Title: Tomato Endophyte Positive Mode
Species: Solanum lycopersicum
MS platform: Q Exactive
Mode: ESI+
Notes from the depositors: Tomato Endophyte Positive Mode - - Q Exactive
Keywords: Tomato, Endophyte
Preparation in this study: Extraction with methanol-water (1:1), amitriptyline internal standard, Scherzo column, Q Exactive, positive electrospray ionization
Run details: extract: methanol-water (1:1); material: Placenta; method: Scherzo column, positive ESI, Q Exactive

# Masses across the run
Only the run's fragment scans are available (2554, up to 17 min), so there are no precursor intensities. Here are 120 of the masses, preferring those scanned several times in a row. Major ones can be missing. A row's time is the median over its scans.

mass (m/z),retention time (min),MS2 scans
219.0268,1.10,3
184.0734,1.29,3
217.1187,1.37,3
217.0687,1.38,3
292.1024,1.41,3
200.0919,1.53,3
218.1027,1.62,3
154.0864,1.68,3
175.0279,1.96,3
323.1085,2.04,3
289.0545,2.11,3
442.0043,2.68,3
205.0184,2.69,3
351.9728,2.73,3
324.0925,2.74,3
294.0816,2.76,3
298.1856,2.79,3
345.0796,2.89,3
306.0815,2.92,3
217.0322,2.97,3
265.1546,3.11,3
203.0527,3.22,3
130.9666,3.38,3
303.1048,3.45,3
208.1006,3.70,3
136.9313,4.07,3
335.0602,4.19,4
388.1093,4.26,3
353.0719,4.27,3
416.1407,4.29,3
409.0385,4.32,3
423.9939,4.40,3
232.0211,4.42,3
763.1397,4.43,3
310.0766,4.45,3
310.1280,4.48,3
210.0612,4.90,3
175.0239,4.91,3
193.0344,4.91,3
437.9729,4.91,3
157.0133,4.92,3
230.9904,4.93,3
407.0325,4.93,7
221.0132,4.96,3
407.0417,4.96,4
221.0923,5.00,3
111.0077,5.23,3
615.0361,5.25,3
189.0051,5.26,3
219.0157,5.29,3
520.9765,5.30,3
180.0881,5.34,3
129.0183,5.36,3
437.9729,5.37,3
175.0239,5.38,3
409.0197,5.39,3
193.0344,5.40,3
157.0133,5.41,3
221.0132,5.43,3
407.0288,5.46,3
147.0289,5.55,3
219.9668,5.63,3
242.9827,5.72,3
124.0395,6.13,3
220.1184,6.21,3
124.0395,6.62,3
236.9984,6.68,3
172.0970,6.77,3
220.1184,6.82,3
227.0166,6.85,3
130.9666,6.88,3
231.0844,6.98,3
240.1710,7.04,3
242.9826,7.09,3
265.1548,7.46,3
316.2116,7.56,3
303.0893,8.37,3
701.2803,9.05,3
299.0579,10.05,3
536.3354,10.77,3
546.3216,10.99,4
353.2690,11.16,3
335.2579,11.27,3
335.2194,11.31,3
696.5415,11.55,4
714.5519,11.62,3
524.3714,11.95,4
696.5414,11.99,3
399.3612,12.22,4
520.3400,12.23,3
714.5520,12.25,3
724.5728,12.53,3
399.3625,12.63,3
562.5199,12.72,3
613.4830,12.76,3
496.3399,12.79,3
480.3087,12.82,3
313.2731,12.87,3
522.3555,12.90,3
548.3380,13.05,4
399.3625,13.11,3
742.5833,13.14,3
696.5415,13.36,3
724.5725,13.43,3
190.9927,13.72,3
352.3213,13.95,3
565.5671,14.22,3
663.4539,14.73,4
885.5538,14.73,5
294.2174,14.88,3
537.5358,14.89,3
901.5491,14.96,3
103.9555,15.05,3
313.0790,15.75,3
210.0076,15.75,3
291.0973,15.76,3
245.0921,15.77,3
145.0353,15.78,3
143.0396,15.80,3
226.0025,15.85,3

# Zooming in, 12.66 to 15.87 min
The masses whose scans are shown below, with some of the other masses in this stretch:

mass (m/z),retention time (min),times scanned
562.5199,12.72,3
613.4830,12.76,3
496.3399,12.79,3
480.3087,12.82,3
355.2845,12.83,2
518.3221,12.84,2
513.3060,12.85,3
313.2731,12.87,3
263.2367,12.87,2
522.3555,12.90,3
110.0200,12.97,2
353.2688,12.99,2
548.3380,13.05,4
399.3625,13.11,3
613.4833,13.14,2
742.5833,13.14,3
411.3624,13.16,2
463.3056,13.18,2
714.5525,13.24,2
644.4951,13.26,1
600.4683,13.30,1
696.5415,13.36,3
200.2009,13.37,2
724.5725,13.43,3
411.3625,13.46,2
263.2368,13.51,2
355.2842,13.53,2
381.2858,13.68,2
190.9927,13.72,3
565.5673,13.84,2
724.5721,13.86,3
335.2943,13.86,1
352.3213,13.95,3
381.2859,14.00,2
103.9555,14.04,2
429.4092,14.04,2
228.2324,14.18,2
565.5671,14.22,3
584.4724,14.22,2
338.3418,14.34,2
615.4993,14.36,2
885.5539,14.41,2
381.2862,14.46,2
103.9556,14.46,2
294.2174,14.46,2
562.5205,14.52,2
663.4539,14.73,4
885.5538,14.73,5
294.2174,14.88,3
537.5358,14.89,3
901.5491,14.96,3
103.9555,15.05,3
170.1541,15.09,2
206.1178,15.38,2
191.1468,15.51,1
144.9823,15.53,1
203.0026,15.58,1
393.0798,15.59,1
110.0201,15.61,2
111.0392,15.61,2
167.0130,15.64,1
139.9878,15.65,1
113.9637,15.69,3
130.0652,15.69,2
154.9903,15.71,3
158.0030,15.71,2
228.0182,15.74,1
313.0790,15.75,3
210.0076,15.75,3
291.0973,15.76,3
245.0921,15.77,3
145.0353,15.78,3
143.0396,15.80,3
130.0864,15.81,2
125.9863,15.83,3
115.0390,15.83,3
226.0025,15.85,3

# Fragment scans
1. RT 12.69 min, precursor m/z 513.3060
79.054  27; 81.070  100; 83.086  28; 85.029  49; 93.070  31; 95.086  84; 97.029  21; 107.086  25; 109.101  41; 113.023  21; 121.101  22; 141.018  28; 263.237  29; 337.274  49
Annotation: Tentatively CCCCCCCCC=CCCCCCCCC(=O)OCC(O)COC(=O)CC(O)(CC(=O)O)C(=O)O or a related isomer (C27H46O10, [M+H-H2O]+). Confidence 0.51. Class: Fatty Acyls.
Fragment ions: 79.054 = C6H7+; 81.070 = C6H9+; 83.086 = C6H11+; 85.029 = C4H5O2+; 93.070 = C7H9+; 95.086 = C7H11+; 97.029 = C5H5O2+; 107.086 = C8H11+; 109.101 = C8H13+; 113.023 = C5H5O3+; 121.101 = C9H13+; 141.018 = C6H5O4+; 263.237 = C18H31O+; 337.274 = C21H37O3+

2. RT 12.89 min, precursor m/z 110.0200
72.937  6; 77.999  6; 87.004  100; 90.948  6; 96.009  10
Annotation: Likely inorganic or metal-containing ion. Confidence 0.92.

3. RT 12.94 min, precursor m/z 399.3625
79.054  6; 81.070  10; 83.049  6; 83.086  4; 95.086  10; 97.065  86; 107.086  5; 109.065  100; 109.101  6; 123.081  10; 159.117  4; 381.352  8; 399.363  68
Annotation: [M+H]+ of C28H46O; best candidate, uncertain: campest-4-en-3-one, CC(C)C(C)CCC(C)C1CCC2C3CCC4=CC(=O)CCC4(C)C3CCC12C. Confidence 0.70. Class: Steroids and steroid derivatives.
Fragment ions: 79.054 = C6H7+; 81.070 = C6H9+; 83.049 = C5H7O+; 83.086 = C6H11+; 95.086 = C7H11+; 97.065 = C6H9O+; 107.086 = C8H11+; 109.065 = C7H9O+; 109.101 = C8H13+; 123.081 = C8H11O+; 159.117 = C12H15+; 381.352 = C28H45+ (loss of H2O); 399.363 = C28H47O+ (precursor)
Possible structures for C28H46O [M+H]+ (probability): campest-4-en-3-one, CC(C)C(C)CCC(C)C1CCC2C3CCC4=CC(=O)CCC4(C)C3CCC12C: 70%; CCC(C)CCCC(C)C1CCC2C3CCC4=CC(=O)CCC4(C)C3CCC12C: 3%; none of these: 27%

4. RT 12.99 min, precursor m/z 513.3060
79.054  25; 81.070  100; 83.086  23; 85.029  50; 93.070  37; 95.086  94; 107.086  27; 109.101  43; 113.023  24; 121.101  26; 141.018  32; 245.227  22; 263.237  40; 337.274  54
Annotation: Tentatively CCCCCCCCC=CCCCCCCCC(=O)OCC(O)COC(=O)CC(O)(CC(=O)O)C(=O)O or a related isomer (C27H46O10, [M+H-H2O]+). Confidence 0.51. Class: Fatty Acyls.
Fragment ions: 79.054 = C6H7+; 81.070 = C6H9+; 83.086 = C6H11+; 85.029 = C4H5O2+; 93.070 = C7H9+; 95.086 = C7H11+; 107.086 = C8H11+; 109.101 = C8H13+; 113.023 = C5H5O3+; 121.101 = C9H13+; 141.018 = C6H5O4+; 245.227 = C18H29+; 263.237 = C18H31O+; 337.274 = C21H37O3+

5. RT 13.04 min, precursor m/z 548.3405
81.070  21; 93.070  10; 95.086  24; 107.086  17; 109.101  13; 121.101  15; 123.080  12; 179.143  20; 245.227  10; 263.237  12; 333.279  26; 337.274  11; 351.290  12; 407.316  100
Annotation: Ion C27H50NO10+, likely [M+NH4]+ of C27H46O10; structure open. This scan alone may not settle the call. Confidence 0.76.
Fragment ions: 81.070 = C6H9+; 93.070 = C7H9+; 95.086 = C7H11+; 107.086 = C8H11+; 109.101 = C8H13+; 121.101 = C9H13+; 123.080 = C8H11O+; 179.143 = C12H19O+; 245.227 = C18H29+; 263.237 = C18H31O+; 333.279 = C22H37O2+; 337.274 = C21H37O3+; 351.290 = C22H39O3+; 407.316 = C25H43O4+

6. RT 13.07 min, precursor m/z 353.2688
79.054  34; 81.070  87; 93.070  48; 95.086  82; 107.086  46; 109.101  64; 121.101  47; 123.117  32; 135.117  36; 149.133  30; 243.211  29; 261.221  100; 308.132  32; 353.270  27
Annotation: Tentatively the lipid MG 18:3 (C21H36O4, [M+H]+). Confidence 0.55.
Fragment ions: 79.054 = C6H7+; 81.070 = C6H9+; 93.070 = C7H9+; 95.086 = C7H11+; 107.086 = C8H11+; 109.101 = C8H13+; 121.101 = C9H13+; 123.117 = C9H15+; 135.117 = C10H15+; 149.133 = C11H17+; 243.211 = C18H27+; 261.221 = C18H29O+ (loss of C3H8O3); 353.270 = C21H37O4+ (precursor)

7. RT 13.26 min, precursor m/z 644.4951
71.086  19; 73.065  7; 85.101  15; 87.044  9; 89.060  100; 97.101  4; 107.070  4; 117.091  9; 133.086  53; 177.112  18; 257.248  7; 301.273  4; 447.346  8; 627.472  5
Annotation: Tentatively CCCCCCCCCCCCOCCOCCOCCOCCOCCOCCOCCOCCOCCOCCO or a related isomer (C32H66O11, [M+NH4]+). Confidence 0.52. Class: Organooxygen compounds.
Fragment ions: 71.086 = C5H11+; 73.065 = C4H9O+; 85.101 = C6H13+; 87.044 = C4H7O2+; 89.060 = C4H9O2+; 97.101 = C7H13+; 107.070 = C4H11O3+; 117.091 = C6H13O2+; 133.086 = C6H13O3+; 177.112 = C8H17O4+; 257.248 = C16H33O2+; 301.273 = C18H37O3+

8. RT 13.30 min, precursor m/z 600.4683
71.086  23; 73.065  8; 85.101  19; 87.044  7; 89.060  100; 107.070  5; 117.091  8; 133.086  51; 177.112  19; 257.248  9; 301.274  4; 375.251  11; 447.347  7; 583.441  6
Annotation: Level 2: Polidocanol | C30H62O10 | [M+NH4]+ | CCCCCCCCCCCCOCCOCCOCCOCCOCCOCCOCCOCCOCCO Chain isomers are possible. Belongs to Organic oxygen compounds > Organooxygen compounds.
Fragment ions: 71.086 = C5H11+; 73.065 = C4H9O+; 85.101 = C6H13+; 87.044 = C4H7O2+; 89.060 = C4H9O2+; 107.070 = C4H11O3+; 117.091 = C6H13O2+; 133.086 = C6H13O3+; 177.112 = C8H17O4+; 257.248 = C16H33O2+; 301.274 = C18H37O3+; 583.441 = C30H63O10+ (loss of NH3)

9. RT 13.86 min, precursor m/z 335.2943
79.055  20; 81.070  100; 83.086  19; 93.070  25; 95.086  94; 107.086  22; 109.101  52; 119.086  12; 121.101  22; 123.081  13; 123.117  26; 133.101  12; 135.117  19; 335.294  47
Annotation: Ion formula C22H39O2+; adduct and structure open. Confidence 1.00.
Fragment ions: 79.055 = C6H7+; 81.070 = C6H9+; 83.086 = C6H11+; 93.070 = C7H9+; 95.086 = C7H11+; 107.086 = C8H11+; 109.101 = C8H13+; 119.086 = C9H11+; 121.101 = C9H13+; 123.081 = C8H11O+; 123.117 = C9H15+; 133.101 = C10H13+; 135.117 = C10H15+; 335.294 = C22H39O2+ (precursor)

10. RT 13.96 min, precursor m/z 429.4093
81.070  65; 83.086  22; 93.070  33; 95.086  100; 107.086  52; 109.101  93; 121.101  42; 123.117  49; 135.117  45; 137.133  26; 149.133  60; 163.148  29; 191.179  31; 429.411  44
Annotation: Ion C30H53O+, likely [M+H]+ of C30H52O; structure open. Confidence 0.82.
Fragment ions: 81.070 = C6H9+; 83.086 = C6H11+; 93.070 = C7H9+; 95.086 = C7H11+; 107.086 = C8H11+; 109.101 = C8H13+; 121.101 = C9H13+; 123.117 = C9H15+; 135.117 = C10H15+; 137.133 = C10H17+; 149.133 = C11H17+; 163.148 = C12H19+; 191.179 = C14H23+; 429.411 = C30H53O+ (precursor)
Possible structures for C30H52O [M+H]+ (probability): Diplopterol, CC(C)(O)C1CCC2(C)C1CCC1(C)C2CCC2C3(C)CCCC(C)(C)C3CCC21C: 11%; Ambrein, C=C1CCCC(C)(C)C1CCC(C)=CCCC1C(C)(O)CCC2C(C)(C)CCCC21C: 5%; moretan-29-ol, CC(CO)C1CCC2(C)C1CCC1(C)C2CCC2C3(C)CCCC(C)(C)C3CCC21C: 5%; none of these: 79%

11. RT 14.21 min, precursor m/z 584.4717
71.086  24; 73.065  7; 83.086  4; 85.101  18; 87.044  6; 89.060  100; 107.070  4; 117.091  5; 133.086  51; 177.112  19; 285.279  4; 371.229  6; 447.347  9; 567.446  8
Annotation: Tentatively CCCCCCCCCCCCCCOCCOCCOCCOCCOCCOCCOCCOCCO or a related isomer (C30H62O9, [M+NH4]+). Confidence 0.56. Class: Organooxygen compounds.
Fragment ions: 71.086 = C5H11+; 73.065 = C4H9O+; 83.086 = C6H11+; 85.101 = C6H13+; 87.044 = C4H7O2+; 89.060 = C4H9O2+; 107.070 = C4H11O3+; 117.091 = C6H13O2+; 133.086 = C6H13O3+; 177.112 = C8H17O4+; 285.279 = C18H37O2+; 371.229 = C16H35O9+; 567.446 = C30H63O9+ (loss of NH3)

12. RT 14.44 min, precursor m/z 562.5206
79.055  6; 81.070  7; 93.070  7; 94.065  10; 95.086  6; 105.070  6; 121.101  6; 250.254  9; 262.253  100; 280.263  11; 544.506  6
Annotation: Ion C36H68NO3+, likely [M+H]+ of C36H67NO3; structure open. Confidence 0.94. Class: Fatty Acyls.
Fragment ions: 79.055 = C6H7+; 81.070 = C6H9+; 93.070 = C7H9+; 94.065 = C6H8N+; 95.086 = C7H11+; 105.070 = C8H9+; 121.101 = C9H13+; 250.254 = C17H32N+; 262.253 = C18H32N+; 280.263 = C18H34NO+

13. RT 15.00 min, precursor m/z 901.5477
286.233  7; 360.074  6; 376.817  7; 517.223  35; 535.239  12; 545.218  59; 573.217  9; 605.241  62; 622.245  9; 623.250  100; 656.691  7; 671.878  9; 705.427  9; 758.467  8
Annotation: Ion C55H73N4O7+, likely [M+H]+ of C55H72N4O7; structure open. Confidence 0.92. Class: Tetrapyrroles and derivatives.
Fragment ions: 545.218 = C33H29N4O4+; 605.241 = C35H33N4O6+; 623.250 = C35H35N4O7+; 705.427 = C45H57N2O5+; 758.467 = C52H60N3O2+
Possible structures for C55H72N4O7 [M+H]+ (probability): C=CC1=C(C)C2=NC1=CC1=NC(=C(CC)C1=CO)C=c1[nH]c3c(c1C)C(=O)C(O)(C(=O)OC)C=3C1=NC(=C2)C(C)C1CCC(=O)OCC=C(C)CCCC(C)CCCC(C)CCCC(C)C: 45%; C=CC1=C(C)C2=NC1=CC1=NC(=CC3=NC4=C(C5=NC(=C2)C(C)C5CCC(=O)OCC=C(C)CCCC(C)CCCC(C)CCCC(C)C)C2(C(=O)OC)OOC2(O)C4=C3C)C(CC)=C1C: 4%; none of these: 51%

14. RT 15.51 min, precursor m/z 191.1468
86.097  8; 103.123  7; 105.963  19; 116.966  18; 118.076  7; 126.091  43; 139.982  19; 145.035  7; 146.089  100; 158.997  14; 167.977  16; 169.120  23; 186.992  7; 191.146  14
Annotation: Neutral losses: C2H7N to 146.089. No formula scored well. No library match.

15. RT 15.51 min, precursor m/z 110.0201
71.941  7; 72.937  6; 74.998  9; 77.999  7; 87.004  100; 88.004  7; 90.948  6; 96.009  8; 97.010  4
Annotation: Likely inorganic or metal-containing ion. Confidence 0.92.

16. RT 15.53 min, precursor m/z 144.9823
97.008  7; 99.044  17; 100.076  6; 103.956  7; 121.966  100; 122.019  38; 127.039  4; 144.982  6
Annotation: Likely inorganic or metal-containing ion. Confidence 0.80.

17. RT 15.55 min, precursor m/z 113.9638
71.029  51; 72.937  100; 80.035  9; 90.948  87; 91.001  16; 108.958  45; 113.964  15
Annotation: Reads as iron adduct ion (FeC2H4NO+). Confidence 0.97.

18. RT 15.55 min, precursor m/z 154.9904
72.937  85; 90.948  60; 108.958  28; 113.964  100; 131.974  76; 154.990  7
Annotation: Likely inorganic or metal-containing ion. Confidence 0.80.

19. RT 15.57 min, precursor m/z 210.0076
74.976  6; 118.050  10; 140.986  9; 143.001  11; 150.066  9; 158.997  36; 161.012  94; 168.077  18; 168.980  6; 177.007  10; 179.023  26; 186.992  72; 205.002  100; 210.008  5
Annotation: Likely metal adduct ion. Confidence 0.61.

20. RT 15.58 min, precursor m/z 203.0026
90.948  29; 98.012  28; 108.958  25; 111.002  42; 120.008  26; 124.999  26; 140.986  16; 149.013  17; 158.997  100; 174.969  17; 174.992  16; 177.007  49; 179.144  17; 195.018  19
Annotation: Reads as calcium adduct ion (CaC10H6NNa+). Confidence 0.59.

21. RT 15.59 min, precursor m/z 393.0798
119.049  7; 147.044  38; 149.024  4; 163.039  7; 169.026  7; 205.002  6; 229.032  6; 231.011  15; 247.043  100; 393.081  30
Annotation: Ion C16H18NaO10+, likely [M+Na]+ of C16H18O10; structure open. Confidence 0.95.
Fragment ions: 119.049 = C8H7O+; 147.044 = C9H7O2+; 149.024 = C8H5O3+; 163.039 = C9H7O3+; 169.026 = C9H6NaO2+; 229.032 = C7H10NaO7+; 231.011 = C6H8NaO8+; 247.043 = C7H12NaO8+; 393.081 = C16H18NaO10+ (precursor)

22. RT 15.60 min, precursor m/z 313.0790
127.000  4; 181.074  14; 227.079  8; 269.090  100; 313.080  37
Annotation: Likely Malonyltryptophan, O=C(O)CC(=O)NC(Cc1c[nH]c2ccccc12)C(=O)O or a close isomer (C14H14N2O5, [M+Na]+). Confidence 0.79. Class: Carboxylic acids and derivatives.
Fragment ions: 127.000 = C3H4NaO4+; 181.074 = C10H10N2Na+; 227.079 = C11H12N2NaO2+ (loss of C3H2O3); 269.090 = C13H14N2NaO3+ (loss of CO2); 313.080 = C14H14N2NaO5+ (precursor)
Possible structures for C14H14N2O5 [M+Na]+ (probability): Malonyltryptophan, O=C(O)CC(=O)NC(Cc1c[nH]c2ccccc12)C(=O)O: 47%; none of these: 53%

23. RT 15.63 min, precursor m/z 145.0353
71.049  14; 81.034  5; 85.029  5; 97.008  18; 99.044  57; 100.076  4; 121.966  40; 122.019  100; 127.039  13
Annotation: Low-mass fragments fit 99.044 C5H7O2+. No formula scored well. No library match.

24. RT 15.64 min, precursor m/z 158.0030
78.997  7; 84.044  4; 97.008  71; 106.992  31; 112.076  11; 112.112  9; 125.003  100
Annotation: No formula scored well. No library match.

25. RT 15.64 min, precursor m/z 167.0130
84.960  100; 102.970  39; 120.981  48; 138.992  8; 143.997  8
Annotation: Likely inorganic or metal-containing ion. Confidence 0.80.

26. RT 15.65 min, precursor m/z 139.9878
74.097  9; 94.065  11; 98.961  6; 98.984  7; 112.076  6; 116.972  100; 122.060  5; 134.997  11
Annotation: Likely inorganic or metal-containing ion. Confidence 0.80.

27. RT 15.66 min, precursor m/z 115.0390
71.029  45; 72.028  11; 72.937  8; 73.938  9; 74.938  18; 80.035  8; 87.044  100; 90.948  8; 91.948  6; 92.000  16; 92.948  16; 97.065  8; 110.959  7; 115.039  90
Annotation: Ion C5H7O3+, likely [M+H]+ of C5H6O3; structure open.

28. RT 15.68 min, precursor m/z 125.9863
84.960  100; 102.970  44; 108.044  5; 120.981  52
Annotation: Reads as calcium adduct ion (CaC3H4NO2+). Confidence 0.65.

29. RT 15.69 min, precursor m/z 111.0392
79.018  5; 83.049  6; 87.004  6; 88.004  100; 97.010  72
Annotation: No formula scored well. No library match.

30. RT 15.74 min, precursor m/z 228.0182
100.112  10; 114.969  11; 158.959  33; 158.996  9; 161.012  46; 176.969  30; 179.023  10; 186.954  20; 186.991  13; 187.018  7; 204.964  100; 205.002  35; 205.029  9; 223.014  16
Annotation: Reads as calcium adduct ion (CaC7H10NO5+). Confidence 0.65.

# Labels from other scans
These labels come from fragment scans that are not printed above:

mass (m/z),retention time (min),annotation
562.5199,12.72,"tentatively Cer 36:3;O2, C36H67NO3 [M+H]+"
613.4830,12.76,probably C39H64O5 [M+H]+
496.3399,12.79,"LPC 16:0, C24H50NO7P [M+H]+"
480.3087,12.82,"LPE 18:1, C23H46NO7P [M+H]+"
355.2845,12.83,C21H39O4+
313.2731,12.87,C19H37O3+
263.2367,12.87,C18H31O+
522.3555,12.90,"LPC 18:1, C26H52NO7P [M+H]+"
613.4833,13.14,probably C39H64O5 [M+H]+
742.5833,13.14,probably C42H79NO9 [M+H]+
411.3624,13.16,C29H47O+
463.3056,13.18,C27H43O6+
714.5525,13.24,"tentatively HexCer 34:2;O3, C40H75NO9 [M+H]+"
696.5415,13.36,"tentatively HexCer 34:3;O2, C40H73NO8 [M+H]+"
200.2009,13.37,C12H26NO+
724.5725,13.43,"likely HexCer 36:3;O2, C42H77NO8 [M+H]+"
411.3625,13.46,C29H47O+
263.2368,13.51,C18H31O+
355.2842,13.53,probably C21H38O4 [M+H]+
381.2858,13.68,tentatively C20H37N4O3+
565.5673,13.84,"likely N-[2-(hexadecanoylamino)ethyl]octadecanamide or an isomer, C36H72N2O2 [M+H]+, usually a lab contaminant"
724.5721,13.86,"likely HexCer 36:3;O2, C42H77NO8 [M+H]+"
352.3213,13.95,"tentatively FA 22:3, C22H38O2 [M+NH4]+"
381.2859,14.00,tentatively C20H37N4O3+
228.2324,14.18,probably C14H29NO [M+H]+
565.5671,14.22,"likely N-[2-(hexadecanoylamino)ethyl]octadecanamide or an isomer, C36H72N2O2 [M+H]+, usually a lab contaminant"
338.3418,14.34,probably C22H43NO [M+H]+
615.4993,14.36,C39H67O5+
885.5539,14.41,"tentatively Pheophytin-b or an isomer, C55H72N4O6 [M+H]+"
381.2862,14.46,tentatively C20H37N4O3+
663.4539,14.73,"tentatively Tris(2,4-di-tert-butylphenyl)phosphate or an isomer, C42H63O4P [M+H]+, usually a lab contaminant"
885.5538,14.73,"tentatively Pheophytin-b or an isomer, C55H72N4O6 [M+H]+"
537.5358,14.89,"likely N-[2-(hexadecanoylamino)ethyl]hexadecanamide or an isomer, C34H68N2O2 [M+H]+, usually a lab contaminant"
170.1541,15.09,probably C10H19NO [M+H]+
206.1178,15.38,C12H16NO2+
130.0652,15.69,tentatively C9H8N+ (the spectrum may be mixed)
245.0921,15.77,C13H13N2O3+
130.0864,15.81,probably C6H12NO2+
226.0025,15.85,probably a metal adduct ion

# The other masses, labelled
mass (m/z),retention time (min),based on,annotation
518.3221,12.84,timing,probably [M+Na]+ of the molecule that gives 496.3399 (LPC 16:0)
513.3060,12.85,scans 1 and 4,"tentatively CCCCCCCCC=CCCCCCCCC(=O)OCC(O)COC(=O)CC(O)(CC(=O)O)C(=O)O or an isomer, C27H46O10 [M+H-H2O]+"
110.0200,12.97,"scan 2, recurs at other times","probably an inorganic or metal-containing ion (perhaps background, or a peak's tail)"
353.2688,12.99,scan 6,"tentatively MG 18:3, C21H36O4 [M+H]+"
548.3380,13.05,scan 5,probably C27H46O10 [M+NH4]+
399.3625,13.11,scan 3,"tentatively campest-4-en-3-one, C28H46O [M+H]+"
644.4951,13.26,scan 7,"tentatively CCCCCCCCCCCCOCCOCCOCCOCCOCCOCCOCCOCCOCCOCCO or an isomer, C32H66O11 [M+NH4]+, usually a lab contaminant"
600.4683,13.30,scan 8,"putatively Polidocanol or an isomer, C30H62O10 [M+NH4]+, usually a lab contaminant"
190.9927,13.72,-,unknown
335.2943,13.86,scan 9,C22H39O2+
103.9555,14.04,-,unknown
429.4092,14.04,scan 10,probably C30H52O [M+H]+
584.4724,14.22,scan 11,"tentatively CCCCCCCCCCCCCCOCCOCCOCCOCCOCCOCCOCCOCCO or an isomer, C30H62O9 [M+NH4]+, usually a lab contaminant"
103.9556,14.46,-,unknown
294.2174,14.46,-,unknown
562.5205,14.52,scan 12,probably C36H67NO3 [M+H]+
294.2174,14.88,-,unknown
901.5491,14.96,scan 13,probably C55H72N4O7 [M+H]+
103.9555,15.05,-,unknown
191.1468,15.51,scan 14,unknown
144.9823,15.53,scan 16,probably an inorganic or metal-containing ion
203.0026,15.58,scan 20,probably a calcium adduct ion
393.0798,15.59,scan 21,probably C16H18O10 [M+Na]+
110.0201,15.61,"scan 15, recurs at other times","probably an inorganic or metal-containing ion (perhaps background, or a peak's tail)"
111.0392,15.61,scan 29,unknown
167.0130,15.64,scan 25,probably an inorganic or metal-containing ion
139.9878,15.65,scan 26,probably an inorganic or metal-containing ion
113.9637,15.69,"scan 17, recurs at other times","probably an iron adduct ion (perhaps background, or a peak's tail)"
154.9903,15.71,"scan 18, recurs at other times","probably an inorganic or metal-containing ion (perhaps background, or a peak's tail)"
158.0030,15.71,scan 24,unknown
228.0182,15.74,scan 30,probably a calcium adduct ion
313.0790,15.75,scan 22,"likely Malonyltryptophan or an isomer, C14H14N2O5 [M+Na]+"
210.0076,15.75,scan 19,probably a metal adduct ion
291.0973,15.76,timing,probably [M+H]+ of the molecule that gives 313.0790 (likely Malonyltryptophan or an isomer)
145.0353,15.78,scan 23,unknown
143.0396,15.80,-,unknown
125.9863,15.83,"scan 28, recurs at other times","probably a calcium adduct ion (perhaps background, or a peak's tail)"
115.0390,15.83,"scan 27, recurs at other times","probably C5H6O3 [M+H]+ (perhaps background, or a peak's tail)"

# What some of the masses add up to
- At 12.79 min, 2 masses probably come from one molecule, LPC 16:0 (C24H50NO7P): 496.3399 [M+H]+ and 518.3221 [M+Na]+.
- At 15.75 min, 2 masses probably come from one molecule, likely Malonyltryptophan or an isomer (C14H14N2O5): 313.0790 [M+Na]+ and 291.0973 [M+H]+.